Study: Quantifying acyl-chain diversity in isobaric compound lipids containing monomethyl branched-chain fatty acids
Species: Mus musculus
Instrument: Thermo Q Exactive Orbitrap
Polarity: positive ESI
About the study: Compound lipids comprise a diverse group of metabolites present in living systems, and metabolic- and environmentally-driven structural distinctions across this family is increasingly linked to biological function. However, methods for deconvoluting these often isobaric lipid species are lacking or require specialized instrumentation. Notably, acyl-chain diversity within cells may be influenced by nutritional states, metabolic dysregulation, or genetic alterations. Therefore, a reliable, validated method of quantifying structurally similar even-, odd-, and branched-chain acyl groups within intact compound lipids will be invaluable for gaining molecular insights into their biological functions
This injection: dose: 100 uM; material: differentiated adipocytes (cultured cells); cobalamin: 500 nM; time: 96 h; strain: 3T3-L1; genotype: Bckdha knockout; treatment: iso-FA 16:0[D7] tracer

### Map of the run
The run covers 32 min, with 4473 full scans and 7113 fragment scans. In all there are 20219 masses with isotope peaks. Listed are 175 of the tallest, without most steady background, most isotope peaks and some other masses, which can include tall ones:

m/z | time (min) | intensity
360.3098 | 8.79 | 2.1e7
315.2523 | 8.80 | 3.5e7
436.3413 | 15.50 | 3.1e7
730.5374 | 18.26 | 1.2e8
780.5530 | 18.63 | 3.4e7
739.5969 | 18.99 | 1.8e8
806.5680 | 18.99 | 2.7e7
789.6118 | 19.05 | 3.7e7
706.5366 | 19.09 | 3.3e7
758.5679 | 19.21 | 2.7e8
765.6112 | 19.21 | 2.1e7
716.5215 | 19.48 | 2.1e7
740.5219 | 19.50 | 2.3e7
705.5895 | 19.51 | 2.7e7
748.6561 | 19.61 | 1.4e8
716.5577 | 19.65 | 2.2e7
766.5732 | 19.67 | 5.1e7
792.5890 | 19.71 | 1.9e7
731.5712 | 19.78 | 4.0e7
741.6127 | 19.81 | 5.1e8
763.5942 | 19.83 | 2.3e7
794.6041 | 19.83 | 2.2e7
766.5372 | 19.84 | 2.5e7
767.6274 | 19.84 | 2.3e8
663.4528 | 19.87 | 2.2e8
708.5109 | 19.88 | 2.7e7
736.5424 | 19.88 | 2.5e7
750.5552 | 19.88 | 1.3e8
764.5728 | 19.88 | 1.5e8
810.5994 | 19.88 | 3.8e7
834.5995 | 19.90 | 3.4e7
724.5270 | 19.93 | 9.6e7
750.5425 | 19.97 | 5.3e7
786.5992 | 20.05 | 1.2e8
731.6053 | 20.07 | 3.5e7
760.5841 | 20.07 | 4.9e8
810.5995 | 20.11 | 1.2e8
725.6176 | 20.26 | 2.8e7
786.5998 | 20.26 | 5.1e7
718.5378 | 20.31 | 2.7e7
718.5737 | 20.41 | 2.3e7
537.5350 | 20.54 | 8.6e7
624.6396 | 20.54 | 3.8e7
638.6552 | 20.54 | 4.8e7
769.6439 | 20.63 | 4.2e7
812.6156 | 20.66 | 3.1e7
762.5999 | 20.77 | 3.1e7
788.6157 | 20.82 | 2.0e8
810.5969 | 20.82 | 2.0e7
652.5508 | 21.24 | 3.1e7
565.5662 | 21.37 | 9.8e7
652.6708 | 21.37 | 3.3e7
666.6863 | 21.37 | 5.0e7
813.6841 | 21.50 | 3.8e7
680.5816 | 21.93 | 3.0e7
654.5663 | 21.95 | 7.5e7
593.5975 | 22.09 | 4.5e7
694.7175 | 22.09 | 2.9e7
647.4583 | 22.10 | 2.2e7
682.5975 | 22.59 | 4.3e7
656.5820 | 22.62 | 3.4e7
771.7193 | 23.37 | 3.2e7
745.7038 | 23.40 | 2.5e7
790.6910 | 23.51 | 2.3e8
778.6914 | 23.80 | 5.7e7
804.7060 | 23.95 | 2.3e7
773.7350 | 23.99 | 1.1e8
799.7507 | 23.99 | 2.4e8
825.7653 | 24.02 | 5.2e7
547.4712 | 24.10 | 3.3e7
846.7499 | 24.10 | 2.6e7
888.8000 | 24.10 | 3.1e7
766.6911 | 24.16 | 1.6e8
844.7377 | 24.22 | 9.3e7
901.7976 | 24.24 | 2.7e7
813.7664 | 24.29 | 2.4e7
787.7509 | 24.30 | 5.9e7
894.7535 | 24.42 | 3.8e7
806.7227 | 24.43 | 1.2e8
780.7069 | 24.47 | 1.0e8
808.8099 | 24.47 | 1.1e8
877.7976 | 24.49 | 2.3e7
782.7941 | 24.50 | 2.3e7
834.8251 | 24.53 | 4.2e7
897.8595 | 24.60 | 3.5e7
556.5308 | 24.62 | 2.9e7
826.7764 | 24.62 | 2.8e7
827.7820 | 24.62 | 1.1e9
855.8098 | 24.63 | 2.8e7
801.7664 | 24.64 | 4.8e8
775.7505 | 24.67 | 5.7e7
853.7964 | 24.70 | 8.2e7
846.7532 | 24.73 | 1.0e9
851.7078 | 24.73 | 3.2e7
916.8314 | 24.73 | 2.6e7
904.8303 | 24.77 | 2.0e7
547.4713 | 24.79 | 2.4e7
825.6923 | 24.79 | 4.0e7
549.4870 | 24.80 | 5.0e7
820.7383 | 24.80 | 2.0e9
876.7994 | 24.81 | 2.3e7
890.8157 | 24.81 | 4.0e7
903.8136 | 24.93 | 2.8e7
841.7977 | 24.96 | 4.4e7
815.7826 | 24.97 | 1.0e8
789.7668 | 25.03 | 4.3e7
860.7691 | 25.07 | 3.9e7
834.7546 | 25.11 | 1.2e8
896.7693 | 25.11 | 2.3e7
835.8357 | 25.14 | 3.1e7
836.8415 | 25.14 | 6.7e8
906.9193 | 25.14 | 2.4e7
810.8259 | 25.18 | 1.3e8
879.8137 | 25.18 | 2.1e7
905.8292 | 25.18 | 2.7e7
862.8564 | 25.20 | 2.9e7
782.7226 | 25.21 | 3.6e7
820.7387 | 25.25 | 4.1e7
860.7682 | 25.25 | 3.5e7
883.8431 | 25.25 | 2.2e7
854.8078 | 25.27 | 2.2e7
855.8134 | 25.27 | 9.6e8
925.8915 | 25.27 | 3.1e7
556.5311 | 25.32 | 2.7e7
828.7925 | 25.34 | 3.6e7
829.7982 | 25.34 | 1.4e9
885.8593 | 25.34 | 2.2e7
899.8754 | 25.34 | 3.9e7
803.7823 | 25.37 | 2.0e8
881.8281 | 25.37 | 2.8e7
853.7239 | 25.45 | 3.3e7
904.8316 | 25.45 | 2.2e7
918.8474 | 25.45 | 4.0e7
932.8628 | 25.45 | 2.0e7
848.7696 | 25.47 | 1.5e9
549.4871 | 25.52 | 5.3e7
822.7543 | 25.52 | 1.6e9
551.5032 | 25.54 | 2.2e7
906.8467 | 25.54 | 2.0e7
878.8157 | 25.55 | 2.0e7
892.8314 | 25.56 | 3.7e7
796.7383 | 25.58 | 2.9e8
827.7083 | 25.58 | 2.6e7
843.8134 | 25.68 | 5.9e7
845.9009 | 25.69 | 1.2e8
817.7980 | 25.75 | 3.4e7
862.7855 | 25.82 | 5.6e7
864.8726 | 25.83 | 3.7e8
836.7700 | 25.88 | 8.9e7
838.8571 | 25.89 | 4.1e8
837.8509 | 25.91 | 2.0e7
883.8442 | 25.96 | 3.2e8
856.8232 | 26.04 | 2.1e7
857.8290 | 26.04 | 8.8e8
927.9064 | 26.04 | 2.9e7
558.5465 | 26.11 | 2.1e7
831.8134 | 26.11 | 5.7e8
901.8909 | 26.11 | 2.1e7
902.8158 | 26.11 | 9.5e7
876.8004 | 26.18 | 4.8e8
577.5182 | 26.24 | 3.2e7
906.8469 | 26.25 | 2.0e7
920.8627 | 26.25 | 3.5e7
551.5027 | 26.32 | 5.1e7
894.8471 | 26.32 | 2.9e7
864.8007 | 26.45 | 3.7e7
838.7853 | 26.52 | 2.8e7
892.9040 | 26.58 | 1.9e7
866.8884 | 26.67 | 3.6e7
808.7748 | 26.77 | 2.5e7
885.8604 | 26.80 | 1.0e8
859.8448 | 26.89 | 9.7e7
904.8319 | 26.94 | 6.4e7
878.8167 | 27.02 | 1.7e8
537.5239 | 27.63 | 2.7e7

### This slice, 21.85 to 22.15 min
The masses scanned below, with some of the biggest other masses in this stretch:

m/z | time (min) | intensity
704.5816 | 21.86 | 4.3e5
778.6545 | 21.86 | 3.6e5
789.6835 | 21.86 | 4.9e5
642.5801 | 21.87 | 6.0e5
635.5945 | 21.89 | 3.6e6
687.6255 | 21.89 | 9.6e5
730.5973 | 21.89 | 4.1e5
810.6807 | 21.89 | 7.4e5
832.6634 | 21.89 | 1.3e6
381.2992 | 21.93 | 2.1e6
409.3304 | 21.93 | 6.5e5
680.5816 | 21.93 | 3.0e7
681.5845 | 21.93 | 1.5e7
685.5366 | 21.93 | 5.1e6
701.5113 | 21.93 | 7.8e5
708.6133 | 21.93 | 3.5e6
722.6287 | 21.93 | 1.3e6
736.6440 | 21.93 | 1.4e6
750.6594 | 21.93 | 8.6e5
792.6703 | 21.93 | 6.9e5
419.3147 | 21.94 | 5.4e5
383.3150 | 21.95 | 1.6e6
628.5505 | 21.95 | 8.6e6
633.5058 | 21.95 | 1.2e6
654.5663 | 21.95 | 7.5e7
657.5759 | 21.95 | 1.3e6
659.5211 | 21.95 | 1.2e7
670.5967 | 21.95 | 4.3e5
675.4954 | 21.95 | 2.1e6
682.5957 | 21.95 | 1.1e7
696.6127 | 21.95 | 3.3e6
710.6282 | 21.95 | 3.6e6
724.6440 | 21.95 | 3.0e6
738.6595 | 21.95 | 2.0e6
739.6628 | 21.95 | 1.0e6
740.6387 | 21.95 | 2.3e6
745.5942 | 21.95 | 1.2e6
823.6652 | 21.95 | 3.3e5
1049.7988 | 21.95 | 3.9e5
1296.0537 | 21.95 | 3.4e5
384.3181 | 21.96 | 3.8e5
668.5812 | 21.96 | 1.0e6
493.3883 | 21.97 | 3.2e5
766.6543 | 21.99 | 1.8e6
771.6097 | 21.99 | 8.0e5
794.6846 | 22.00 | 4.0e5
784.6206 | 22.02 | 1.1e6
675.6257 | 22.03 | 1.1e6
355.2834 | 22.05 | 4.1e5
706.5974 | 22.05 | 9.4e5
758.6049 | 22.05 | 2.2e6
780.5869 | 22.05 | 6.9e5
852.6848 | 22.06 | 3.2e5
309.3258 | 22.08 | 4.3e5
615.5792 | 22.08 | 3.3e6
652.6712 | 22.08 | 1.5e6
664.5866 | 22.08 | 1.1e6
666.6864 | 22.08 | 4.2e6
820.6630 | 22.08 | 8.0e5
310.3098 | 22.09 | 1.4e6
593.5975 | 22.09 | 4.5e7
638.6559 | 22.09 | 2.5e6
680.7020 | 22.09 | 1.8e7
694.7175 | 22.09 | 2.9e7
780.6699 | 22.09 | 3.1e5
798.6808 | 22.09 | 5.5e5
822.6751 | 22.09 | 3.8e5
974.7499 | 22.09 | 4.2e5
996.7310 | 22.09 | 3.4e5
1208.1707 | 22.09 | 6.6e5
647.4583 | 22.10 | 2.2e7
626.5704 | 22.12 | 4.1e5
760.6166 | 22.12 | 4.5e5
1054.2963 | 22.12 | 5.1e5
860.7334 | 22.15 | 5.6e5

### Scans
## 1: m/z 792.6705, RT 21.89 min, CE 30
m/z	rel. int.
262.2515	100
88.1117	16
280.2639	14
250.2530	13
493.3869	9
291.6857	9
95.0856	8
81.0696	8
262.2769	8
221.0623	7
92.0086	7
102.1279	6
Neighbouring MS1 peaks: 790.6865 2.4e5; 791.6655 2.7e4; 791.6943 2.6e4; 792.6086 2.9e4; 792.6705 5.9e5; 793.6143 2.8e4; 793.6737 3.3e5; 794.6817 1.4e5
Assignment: Tentatively the lipid HexCer 42:2;O2 (C48H91NO8, [M+H-H2O]+). (p = 0.57).
Peak formulas, by exact mass: m/z 81.0696 C6H9+ | m/z 88.1117 C5H14N+ | m/z 95.0856 C7H11+ | m/z 102.1279 C6H16N+ | m/z 250.2530 C17H32N+ | m/z 262.2515 C18H32N+ | m/z 493.3869 C30H53O5+

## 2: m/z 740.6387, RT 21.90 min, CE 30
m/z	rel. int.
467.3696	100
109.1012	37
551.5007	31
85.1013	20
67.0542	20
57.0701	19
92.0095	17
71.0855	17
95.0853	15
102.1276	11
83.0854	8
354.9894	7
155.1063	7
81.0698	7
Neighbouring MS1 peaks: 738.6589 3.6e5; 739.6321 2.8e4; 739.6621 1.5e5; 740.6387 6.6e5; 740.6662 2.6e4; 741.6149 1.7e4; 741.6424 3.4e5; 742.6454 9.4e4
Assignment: Ion formula C44H86NO7+; adduct and structure open. (p = 1.00). Likely class: Glycerolipids.
Peak formulas, by exact mass: m/z 57.0701 C4H9+ | m/z 67.0542 C5H7+ | m/z 71.0855 C5H11+ | m/z 81.0698 C6H9+ | m/z 83.0854 C6H11+ | m/z 85.1013 C6H13+ | m/z 95.0853 C7H11+ | m/z 109.1012 C8H13+ | m/z 155.1063 C9H15O2+ | m/z 551.5007 C35H67O4+

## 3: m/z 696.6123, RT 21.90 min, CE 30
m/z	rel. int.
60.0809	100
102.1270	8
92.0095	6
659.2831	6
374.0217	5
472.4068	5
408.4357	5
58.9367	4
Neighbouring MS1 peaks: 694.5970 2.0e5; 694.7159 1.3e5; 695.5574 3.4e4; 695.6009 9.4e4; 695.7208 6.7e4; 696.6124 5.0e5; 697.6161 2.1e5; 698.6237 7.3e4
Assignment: Best ion formula, uncertain: C42H82NO6+. (p = 0.67).
Peak formulas, by exact mass: m/z 60.0809 C3H10N+ | m/z 102.1270 C6H16N+

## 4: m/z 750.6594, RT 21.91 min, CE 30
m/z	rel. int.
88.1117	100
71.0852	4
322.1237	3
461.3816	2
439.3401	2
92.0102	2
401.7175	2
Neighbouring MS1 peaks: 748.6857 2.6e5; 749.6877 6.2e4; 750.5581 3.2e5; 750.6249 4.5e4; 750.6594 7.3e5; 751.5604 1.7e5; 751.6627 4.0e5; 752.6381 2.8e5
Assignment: Best ion formula, uncertain: C46H88NO6+. (p = 0.56).
Peak formulas, by exact mass: m/z 71.0852 C5H11+

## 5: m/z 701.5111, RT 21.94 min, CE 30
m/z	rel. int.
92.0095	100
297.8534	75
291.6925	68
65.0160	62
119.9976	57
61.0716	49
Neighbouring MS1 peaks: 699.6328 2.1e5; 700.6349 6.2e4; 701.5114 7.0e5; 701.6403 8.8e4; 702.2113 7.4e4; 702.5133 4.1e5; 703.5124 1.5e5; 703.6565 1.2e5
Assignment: Ion formula C41H74KO6+; adduct and structure open. Another ion of the same compound would help confirm this. Some main peaks are unassigned, so the spectrum may be mixed.

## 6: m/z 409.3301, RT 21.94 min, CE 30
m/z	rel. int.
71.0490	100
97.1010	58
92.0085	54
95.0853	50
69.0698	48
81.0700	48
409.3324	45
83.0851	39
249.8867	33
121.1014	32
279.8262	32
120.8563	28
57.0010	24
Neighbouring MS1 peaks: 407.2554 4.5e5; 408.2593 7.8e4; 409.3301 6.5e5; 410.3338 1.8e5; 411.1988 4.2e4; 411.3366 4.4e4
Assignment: Ion formula C25H45O4+; adduct and structure open. This scan alone may not settle the call. (p = 0.96).
Peak formulas, by exact mass: m/z 69.0698 C5H9+ | m/z 71.0490 C4H7O+ | m/z 81.0700 C6H9+ | m/z 83.0851 C6H11+ | m/z 95.0853 C7H11+ | m/z 97.1010 C7H13+ | m/z 121.1014 C9H13+ | m/z 409.3324 C25H45O4+ (precursor)

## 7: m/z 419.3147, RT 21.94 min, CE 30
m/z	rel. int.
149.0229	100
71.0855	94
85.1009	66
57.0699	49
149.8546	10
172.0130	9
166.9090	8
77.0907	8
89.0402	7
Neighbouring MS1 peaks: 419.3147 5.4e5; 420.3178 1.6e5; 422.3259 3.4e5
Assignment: C26H43O4+; most likely C26H42O4 as [M+H]+. No structure assigned. (p = 0.97). Likely class: Benzene and substituted derivatives.
Peak formulas, by exact mass: m/z 57.0699 C4H9+ | m/z 71.0855 C5H11+ | m/z 85.1009 C6H13+ | m/z 149.0229 C8H5O3+

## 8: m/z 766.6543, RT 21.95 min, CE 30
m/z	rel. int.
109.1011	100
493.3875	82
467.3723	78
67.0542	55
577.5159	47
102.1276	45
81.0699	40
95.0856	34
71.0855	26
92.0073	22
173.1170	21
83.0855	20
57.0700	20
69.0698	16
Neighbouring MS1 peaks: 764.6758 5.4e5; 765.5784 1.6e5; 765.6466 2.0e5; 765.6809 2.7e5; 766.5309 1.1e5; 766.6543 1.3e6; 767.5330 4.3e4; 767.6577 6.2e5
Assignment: Ion formula C46H88NO7+; adduct and structure open. (p = 0.96). Likely class: Glycerolipids.
Peak formulas, by exact mass: m/z 57.0700 C4H9+ | m/z 67.0542 C5H7+ | m/z 69.0698 C5H9+ | m/z 71.0855 C5H11+ | m/z 81.0699 C6H9+ | m/z 83.0855 C6H11+ | m/z 95.0856 C7H11+ | m/z 109.1011 C8H13+ | m/z 173.1170 C9H17O3+ | m/z 467.3723 C28H51O5+ | m/z 493.3875 C30H53O5+ | m/z 577.5159 C37H69O4+

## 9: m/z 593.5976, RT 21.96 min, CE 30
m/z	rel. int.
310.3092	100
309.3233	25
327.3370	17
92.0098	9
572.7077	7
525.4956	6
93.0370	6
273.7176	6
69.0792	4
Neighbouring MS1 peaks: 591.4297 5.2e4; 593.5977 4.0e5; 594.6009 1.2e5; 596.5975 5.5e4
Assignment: Tentatively CCCCCCCCCCCCCCCCCC(=O)NCCNC(=O)CCCCCCCCCCCCCCCCC or a related isomer (C38H76N2O2, [M+H]+). This scan alone may not settle the call. (p = 0.56).
Peak formulas, by exact mass: m/z 310.3092 C20H40NO+ | m/z 327.3370 C20H43N2O+

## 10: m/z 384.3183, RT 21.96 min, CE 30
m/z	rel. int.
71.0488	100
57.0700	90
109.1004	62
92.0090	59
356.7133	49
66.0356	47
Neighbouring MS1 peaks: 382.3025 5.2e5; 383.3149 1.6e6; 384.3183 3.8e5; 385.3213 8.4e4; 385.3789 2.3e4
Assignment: Best ion formula, uncertain: C23H43O4+.

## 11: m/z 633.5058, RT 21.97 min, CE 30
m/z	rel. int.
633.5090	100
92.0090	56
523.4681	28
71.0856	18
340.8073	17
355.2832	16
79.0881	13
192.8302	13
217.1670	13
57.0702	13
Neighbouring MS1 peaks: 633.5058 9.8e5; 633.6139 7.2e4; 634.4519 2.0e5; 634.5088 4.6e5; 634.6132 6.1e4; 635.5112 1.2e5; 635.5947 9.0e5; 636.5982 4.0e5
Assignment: Small ions: 71.0856 C5H11+, 57.0702 C4H9+. No confident formula. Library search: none.

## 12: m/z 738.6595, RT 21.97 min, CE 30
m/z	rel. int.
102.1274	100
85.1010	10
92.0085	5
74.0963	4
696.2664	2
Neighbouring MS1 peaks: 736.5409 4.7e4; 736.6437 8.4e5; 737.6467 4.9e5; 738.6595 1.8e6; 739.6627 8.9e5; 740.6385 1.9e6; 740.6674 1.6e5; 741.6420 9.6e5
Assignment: The ion is best explained as C45H88NO6+.
Peak formulas, by exact mass: m/z 85.1010 C6H13+

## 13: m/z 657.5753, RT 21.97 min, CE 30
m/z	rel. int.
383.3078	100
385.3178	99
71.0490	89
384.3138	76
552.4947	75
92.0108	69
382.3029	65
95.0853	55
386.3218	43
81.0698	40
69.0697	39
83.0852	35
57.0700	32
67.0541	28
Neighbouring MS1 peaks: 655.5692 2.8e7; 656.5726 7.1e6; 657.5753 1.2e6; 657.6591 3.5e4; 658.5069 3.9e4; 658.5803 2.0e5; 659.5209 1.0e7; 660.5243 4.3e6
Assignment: Best ion formula, uncertain: C38H77N2O6+. Another ion of the same compound would help confirm this. (p = 0.80).
Peak formulas, by exact mass: m/z 57.0700 C4H9+ | m/z 67.0541 C5H7+ | m/z 69.0697 C5H9+ | m/z 71.0490 C4H7O+ | m/z 81.0698 C6H9+ | m/z 83.0852 C6H11+ | m/z 95.0853 C7H11+

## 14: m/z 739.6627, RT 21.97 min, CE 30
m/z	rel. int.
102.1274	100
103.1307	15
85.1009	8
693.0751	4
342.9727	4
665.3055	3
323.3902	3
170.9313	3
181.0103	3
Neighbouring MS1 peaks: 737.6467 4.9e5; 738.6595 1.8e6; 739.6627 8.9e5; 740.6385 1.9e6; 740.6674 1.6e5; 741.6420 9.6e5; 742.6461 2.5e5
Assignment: Small ions: 102.1274 C6H16N+, 85.1009 C6H13+. No confident formula. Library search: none.

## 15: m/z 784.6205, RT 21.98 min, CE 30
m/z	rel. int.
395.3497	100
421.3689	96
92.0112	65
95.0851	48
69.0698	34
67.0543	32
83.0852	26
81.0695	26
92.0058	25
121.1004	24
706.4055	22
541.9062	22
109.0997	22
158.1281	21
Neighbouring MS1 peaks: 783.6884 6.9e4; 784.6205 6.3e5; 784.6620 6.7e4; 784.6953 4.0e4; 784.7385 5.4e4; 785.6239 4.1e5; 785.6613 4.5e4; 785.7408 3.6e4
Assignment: C45H87NO7P+; most likely C45H88NO8P as [M+H-H2O]+. No structure assigned. (p = 1.00). Likely class: Glycerophospholipids.
Peak formulas, by exact mass: m/z 67.0543 C5H7+ | m/z 69.0698 C5H9+ | m/z 81.0695 C6H9+ | m/z 83.0852 C6H11+ | m/z 95.0851 C7H11+ | m/z 121.1004 C9H13+ | m/z 395.3497 C25H47O3+ | m/z 421.3689 C30H47N+•

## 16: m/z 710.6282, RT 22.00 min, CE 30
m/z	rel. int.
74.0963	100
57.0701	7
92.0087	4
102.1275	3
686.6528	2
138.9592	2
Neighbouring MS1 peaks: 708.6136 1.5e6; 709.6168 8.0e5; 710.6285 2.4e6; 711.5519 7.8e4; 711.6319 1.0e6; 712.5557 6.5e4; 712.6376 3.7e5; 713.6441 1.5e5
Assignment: Small ions: 74.0963 C4H12N+, 57.0701 C4H9+. Formula candidates: C43H84NO6+ 0.89. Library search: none.

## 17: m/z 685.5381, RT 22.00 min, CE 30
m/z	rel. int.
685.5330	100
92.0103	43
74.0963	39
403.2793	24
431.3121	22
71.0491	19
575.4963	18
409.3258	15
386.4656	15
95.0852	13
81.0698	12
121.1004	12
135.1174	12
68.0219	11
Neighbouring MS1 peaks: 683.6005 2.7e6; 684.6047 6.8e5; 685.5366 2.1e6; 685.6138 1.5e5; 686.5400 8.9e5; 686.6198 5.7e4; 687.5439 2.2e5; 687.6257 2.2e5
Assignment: Comes out with scan 5, and together they fit one molecule, C41H74O6, as [M+K]+ there and [M+Na]+ here. That would make the ion C41H74NaO6+.

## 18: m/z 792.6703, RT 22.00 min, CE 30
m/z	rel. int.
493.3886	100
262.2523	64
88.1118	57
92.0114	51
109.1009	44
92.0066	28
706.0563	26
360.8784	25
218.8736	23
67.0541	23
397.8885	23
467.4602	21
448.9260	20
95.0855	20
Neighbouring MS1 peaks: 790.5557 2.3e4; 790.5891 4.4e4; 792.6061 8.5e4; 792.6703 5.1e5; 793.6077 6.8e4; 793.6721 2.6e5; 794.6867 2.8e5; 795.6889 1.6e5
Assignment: Best ion formula, uncertain: C48H90NO7+. (p = 0.61).
Peak formulas, by exact mass: m/z 67.0541 C5H7+ | m/z 88.1118 C5H14N+ | m/z 95.0855 C7H11+ | m/z 109.1009 C8H13+ | m/z 262.2523 C18H32N+ | m/z 467.4602 C34H59+ | m/z 493.3886 C30H53O5+

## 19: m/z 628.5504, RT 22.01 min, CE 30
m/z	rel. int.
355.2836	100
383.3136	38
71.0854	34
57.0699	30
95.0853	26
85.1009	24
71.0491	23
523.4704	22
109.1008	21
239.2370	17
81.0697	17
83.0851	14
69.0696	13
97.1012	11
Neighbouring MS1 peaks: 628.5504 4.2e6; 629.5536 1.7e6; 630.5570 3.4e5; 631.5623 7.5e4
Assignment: C37H74NO6+; most likely C37H70O6 as [M+NH4]+. No structure assigned. (p = 0.99). Likely class: Glycerolipids.
Peak formulas, by exact mass: m/z 57.0699 C4H9+ | m/z 69.0696 C5H9+ | m/z 71.0491 C4H7O+ | m/z 71.0854 C5H11+ | m/z 81.0697 C6H9+ | m/z 83.0851 C6H11+ | m/z 85.1009 C6H13+ | m/z 95.0853 C7H11+ | m/z 97.1012 C7H13+ | m/z 109.1008 C8H13+ | m/z 239.2370 C16H31O+ | m/z 355.2836 C21H39O4+ | m/z 383.3136 C23H43O4+ | m/z 523.4704 C33H63O4+

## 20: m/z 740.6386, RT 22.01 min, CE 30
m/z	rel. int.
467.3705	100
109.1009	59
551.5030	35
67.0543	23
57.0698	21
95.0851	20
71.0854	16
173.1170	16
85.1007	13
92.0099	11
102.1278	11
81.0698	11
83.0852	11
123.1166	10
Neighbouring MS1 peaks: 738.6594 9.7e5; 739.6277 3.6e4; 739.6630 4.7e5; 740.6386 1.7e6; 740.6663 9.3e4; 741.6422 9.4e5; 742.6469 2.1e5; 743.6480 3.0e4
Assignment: Best ion formula, uncertain: C44H86NO7+.
Peak formulas, by exact mass: m/z 57.0698 C4H9+ | m/z 67.0543 C5H7+ | m/z 71.0854 C5H11+ | m/z 81.0698 C6H9+ | m/z 83.0852 C6H11+ | m/z 85.1007 C6H13+ | m/z 95.0851 C7H11+ | m/z 109.1009 C8H13+ | m/z 123.1166 C9H15+ | m/z 173.1170 C9H17O3+ | m/z 467.3705 C28H51O5+ | m/z 551.5030 C35H67O4+

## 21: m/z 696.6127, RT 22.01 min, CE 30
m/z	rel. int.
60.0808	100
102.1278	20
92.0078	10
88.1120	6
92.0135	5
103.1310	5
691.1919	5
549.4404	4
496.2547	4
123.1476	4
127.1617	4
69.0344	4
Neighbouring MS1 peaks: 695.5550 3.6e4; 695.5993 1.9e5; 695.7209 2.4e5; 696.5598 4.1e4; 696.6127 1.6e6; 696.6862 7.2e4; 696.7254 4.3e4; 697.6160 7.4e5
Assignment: Best ion formula, uncertain: C42H82NO6+. (p = 0.67).
Peak formulas, by exact mass: m/z 60.0808 C3H10N+ | m/z 88.1120 C5H14N+ | m/z 102.1278 C6H16N+

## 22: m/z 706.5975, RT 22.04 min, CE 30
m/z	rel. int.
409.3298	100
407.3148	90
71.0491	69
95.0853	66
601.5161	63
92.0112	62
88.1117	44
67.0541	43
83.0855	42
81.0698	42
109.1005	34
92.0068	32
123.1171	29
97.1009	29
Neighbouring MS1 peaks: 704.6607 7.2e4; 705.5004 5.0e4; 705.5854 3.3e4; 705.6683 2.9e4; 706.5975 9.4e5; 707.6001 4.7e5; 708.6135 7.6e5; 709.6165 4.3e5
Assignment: Best ion formula, uncertain: C43H80NO6+. (p = 0.77).
Peak formulas, by exact mass: m/z 67.0541 C5H7+ | m/z 71.0491 C4H7O+ | m/z 81.0698 C6H9+ | m/z 83.0855 C6H11+ | m/z 95.0853 C7H11+ | m/z 97.1009 C7H13+ | m/z 109.1005 C8H13+ | m/z 123.1171 C9H15+ | m/z 407.3148 C25H43O4+ | m/z 409.3298 C25H45O4+ | m/z 601.5161 C39H69O4+

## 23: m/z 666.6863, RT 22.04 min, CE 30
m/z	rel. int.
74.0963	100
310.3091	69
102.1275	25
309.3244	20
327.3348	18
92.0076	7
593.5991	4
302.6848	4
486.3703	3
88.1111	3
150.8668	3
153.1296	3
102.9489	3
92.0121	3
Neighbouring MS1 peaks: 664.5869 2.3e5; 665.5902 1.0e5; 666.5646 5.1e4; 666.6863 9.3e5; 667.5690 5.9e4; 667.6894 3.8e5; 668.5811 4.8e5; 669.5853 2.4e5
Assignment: Small ions: 102.1275 C6H16N+, 74.0963 C4H12N+. Formula candidates: C42H88N3O2+ 0.29. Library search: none.

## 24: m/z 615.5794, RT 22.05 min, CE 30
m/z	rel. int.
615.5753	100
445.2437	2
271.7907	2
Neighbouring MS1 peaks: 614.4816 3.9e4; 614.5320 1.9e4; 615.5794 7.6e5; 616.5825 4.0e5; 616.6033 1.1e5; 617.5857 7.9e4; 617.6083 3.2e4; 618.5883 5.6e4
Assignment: Comes out with scan 9, and the two masses fit one molecule, C38H76N2O2, as [M+H]+ there and [M+Na]+ here. That would make the ion C38H76N2NaO2+.

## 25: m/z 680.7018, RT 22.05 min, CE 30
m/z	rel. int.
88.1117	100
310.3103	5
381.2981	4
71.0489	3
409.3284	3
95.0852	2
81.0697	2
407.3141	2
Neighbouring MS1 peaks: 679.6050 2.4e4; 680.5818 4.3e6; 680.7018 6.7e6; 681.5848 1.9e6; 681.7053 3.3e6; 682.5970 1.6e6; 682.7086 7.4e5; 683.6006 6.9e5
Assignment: Formula candidates: C43H90N3O2+ 0.54. Under C43H90N3O2+: assigned ions: 310.3103 C20H40NO+, 88.1117 C5H14N+. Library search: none.

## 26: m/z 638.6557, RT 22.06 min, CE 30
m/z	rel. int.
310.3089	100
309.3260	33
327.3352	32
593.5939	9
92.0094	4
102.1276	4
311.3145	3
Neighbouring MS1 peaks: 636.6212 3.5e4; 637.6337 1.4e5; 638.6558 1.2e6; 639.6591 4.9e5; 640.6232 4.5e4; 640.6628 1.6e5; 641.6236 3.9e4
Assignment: Formula candidates: C40H84N3O2+ 0.47. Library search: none.

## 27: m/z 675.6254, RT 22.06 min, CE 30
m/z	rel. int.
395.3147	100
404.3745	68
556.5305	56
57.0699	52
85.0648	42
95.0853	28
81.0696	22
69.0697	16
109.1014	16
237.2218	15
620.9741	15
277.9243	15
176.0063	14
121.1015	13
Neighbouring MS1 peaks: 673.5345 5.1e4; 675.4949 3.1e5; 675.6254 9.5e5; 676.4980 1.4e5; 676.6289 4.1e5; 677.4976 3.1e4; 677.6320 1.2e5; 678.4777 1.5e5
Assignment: Small ions: 109.1014 C8H13+, 95.0853 C7H11+, 85.0648 C5H9O+, 81.0696 C6H9+, 69.0697 C5H9+, 57.0699 C4H9+. No confident formula. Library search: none.

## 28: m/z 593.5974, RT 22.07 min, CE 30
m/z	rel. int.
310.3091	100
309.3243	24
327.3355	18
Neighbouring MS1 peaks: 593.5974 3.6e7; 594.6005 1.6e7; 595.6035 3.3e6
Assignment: Likely CCCCCCCCCCCCCCCCCC(=O)NCCNC(=O)CCCCCCCCCCCCCCCCC or a close isomer (C38H76N2O2, [M+H]+). (p = 0.75). Likely class: Fatty Acyls.
Peak formulas, by exact mass: m/z 310.3091 C20H40NO+ | m/z 327.3355 C20H43N2O+

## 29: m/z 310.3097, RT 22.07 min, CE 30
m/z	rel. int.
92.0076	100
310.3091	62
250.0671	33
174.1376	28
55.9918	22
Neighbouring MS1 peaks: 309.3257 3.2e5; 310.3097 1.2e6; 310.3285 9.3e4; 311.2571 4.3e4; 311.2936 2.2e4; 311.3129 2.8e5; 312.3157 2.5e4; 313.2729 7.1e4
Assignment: Comes out with scan 28, which has this ion among its fragments, so it may be a piece formed before the scan. Going by this scan only: Best ion formula, uncertain: C20H40NO+. Some main peaks are unassigned, so the spectrum may be mixed.

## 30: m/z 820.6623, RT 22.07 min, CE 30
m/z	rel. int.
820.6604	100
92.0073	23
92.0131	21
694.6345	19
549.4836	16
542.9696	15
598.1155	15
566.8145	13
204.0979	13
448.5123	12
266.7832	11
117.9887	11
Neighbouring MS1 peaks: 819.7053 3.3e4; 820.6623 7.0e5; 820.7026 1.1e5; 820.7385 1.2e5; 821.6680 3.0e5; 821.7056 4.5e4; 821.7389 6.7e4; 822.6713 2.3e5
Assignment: Ion formula C47H91NNaO8+; adduct and structure open. Another ion of the same compound would help confirm this.

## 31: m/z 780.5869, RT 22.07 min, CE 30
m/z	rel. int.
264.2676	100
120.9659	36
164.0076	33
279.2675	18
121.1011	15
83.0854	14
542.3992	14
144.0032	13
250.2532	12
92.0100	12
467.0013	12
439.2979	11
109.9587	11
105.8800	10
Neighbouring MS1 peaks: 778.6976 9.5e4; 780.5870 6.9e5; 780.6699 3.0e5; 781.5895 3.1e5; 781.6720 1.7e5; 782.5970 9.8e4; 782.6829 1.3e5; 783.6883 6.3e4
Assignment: Lipid PE O-38:2 (C43H84NO7P, [M+Na]+); chains and positions are not fixed. Another ion of the same compound would help confirm this. (p = 0.92).
Peak formulas, by exact mass: m/z 83.0854 C6H11+ | m/z 92.0100 C3H3NNaO+ | m/z 121.1011 C9H13+ | m/z 164.0076 C2H8NNaO4P+ | m/z 250.2532 C17H32N+ | m/z 264.2676 C18H34N+ | m/z 279.2675 C19H35O+

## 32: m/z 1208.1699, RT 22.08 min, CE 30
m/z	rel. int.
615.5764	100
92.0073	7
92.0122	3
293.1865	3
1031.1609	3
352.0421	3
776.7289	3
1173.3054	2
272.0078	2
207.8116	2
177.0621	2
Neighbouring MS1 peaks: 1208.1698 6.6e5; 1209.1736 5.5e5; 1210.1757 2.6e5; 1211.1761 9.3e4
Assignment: Comes out with scan 28, and together they fit one molecule, C38H76N2O2, as [M+H]+ there and [2M+Na]+ here. The ion is then C76H152N4NaO4+.

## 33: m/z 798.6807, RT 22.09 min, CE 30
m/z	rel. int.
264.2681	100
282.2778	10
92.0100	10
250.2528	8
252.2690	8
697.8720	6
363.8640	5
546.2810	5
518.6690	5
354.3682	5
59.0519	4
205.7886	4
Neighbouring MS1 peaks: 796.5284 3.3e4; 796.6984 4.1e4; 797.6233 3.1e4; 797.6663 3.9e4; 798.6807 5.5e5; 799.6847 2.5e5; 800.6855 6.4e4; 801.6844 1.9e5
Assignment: Fragments are those of a hexosylceramide. Mass fits HexCer 18:1;O2/23:0, C47H91NO8, as [M+H]+.
Peak formulas, by exact mass: m/z 250.2528 C17H32N+ | m/z 264.2681 C18H34N+ | m/z 282.2778 C18H36NO+

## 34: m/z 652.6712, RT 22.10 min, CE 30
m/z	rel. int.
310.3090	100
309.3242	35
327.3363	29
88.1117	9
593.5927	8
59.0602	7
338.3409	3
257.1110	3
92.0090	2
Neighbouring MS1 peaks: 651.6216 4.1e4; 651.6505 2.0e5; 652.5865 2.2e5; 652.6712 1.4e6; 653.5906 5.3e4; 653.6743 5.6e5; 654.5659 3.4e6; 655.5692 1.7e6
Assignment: Small ions: 88.1117 C5H14N+, 59.0602 C2H7N2+. No confident formula. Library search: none.

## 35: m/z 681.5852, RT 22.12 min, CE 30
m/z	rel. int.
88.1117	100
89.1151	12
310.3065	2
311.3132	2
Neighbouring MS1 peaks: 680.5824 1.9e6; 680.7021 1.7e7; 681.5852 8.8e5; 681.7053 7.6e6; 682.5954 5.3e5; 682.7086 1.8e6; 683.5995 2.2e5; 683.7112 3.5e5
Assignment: Ion formula C41H78NO6+; adduct and structure open. (p = 0.93) Likely class: Glycerolipids. What was isolated is the M+1 isotope of that ion. The spectrum may be mixed.

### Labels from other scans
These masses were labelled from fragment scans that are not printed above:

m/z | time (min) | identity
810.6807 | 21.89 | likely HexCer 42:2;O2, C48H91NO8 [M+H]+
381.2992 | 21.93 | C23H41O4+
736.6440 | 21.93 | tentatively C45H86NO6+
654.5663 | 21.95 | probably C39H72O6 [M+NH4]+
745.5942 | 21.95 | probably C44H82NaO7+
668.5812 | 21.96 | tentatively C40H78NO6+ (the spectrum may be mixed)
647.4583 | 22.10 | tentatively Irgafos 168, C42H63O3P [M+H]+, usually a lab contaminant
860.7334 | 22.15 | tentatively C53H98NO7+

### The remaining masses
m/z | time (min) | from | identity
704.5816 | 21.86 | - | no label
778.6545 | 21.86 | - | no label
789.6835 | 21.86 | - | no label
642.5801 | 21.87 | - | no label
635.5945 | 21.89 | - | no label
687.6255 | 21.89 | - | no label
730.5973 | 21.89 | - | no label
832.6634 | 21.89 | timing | probably [M+Na]+ of the molecule that gives 810.6807 (likely HexCer 42:2;O2)
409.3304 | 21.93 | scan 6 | probably C25H45O4+
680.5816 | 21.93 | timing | probably [M+NH4]+ of the molecule that gives 685.5366 (C41H74O6)
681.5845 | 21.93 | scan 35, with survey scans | probably an isotope peak of 680.5816
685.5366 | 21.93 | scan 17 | probably C41H74NaO6+, which with 680.5816 and 701.5113 fits [M+Na]+ of C41H74O6
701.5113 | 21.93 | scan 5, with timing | probably [M+K]+ of the molecule that gives 685.5366 (C41H74O6)
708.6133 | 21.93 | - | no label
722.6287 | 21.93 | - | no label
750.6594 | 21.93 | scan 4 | tentatively C46H88NO6+
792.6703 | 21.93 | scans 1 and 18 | tentatively HexCer 42:2;O2, C48H91NO8 [M+H-H2O]+
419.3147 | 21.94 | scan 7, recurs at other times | probably C26H42O4 [M+H]+ (perhaps background, or a peak's tail)
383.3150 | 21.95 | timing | probably an in-source fragment of the molecule that gives 628.5505 (C37H70O6)
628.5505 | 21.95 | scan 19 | probably C37H70O6 [M+NH4]+
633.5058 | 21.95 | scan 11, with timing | probably [M+Na]+ of the molecule that gives 628.5505 (C37H70O6)
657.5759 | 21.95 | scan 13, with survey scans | probably an isotope peak of 654.5663, and not the ion that its scan alone suggests
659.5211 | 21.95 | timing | probably [M+Na]+ of the molecule that gives 654.5663 (C39H72O6)
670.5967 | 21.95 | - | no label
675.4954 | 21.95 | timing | probably [M+K]+ of the molecule that gives 654.5663 (C39H72O6)
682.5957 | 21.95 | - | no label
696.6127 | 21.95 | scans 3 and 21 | tentatively C42H82NO6+
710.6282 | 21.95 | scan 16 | no label
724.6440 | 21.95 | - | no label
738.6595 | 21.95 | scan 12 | C45H88NO6+
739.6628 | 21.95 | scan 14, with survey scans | probably an isotope peak of 738.6595
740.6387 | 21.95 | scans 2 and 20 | C44H86NO7+
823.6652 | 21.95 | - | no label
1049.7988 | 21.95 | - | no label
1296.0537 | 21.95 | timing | probably [2M+Na]+ of the molecule that gives 654.5663 (C39H72O6)
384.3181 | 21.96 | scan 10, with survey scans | probably an isotope peak of 383.3150
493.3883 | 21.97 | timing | probably an in-source fragment of the molecule that gives 766.6543 (C46H88NO7+)
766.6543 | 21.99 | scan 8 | C46H88NO7+
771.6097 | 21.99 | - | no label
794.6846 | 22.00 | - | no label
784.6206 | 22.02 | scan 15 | probably C45H88NO8P [M+H-H2O]+
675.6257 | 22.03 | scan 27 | no label
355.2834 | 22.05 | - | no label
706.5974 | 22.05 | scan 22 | tentatively C43H80NO6+
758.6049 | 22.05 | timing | probably [M+H]+ of the molecule that gives 780.5869 (likely PE O-38:2)
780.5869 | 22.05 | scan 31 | likely PE O-38:2, C43H84NO7P [M+Na]+
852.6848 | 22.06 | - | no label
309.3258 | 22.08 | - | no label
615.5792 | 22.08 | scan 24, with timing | probably [M+Na]+ of the molecule that gives 593.5975 (C38H76N2O2), usually a lab contaminant
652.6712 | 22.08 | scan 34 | no label
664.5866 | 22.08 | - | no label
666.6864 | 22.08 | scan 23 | no label
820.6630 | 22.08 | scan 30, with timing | probably [M+Na]+ of the molecule that gives 798.6808 (HexCer 18:1;O2/23:0)
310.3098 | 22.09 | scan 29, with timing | C20H40NO+, probably an in-source fragment of the molecule that gives 593.5975 (C38H76N2O2), usually a lab contaminant
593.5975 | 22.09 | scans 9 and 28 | likely CCCCCCCCCCCCCCCCCC(=O)NCCNC(=O)CCCCCCCCCCCCCCCCC or an isomer, C38H76N2O2 [M+H]+, usually a lab contaminant
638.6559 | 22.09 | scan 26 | no label
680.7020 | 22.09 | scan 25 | no label
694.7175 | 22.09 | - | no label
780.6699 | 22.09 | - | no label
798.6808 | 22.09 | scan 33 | HexCer 18:1;O2/23:0, C47H91NO8 [M+H]+
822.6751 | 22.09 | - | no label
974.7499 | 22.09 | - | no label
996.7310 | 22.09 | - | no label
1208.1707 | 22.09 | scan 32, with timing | probably [2M+Na]+ of the molecule that gives 593.5975 (C38H76N2O2), usually a lab contaminant
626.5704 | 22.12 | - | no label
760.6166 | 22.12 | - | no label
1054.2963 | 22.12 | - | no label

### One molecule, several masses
- At 21.89 min, 2 masses probably come from one molecule, likely HexCer 42:2;O2 (C48H91NO8): 810.6807 [M+H]+ and 832.6634 [M+Na]+.
- At 21.93 min, 3 masses probably come from one molecule, C41H74O6: 685.5366 [M+Na]+, 680.5816 [M+NH4]+ and 701.5113 [M+K]+.
- At 21.95 min, 3 masses probably come from one molecule, C37H70O6: 628.5505 [M+NH4]+, 633.5058 [M+Na]+ and 383.3150 fragment.
- At 21.95 min, 4 masses probably come from one molecule, C39H72O6: 654.5663 [M+NH4]+, 659.5211 [M+Na]+, 675.4954 [M+K]+ and 1296.0537 [2M+Na]+.
- At 22.05 min, 2 masses probably come from one molecule, likely PE O-38:2 (C43H84NO7P): 780.5869 [M+Na]+ and 758.6049 [M+H]+.
- At 22.09 min, 4 masses probably come from one molecule, likely CCCCCCCCCCCCCCCCCC(=O)NCCNC(=O)CCCCCCCCCCCCCCCCC or an isomer (C38H76N2O2), usually a lab contaminant: 593.5975 [M+H]+, 615.5792 [M+Na]+, 1208.1707 [2M+Na]+ and 310.3098 fragment.
- At 22.09 min, 2 masses probably come from one molecule, HexCer 18:1;O2/23:0 (C47H91NO8): 798.6808 [M+H]+ and 820.6630 [M+Na]+.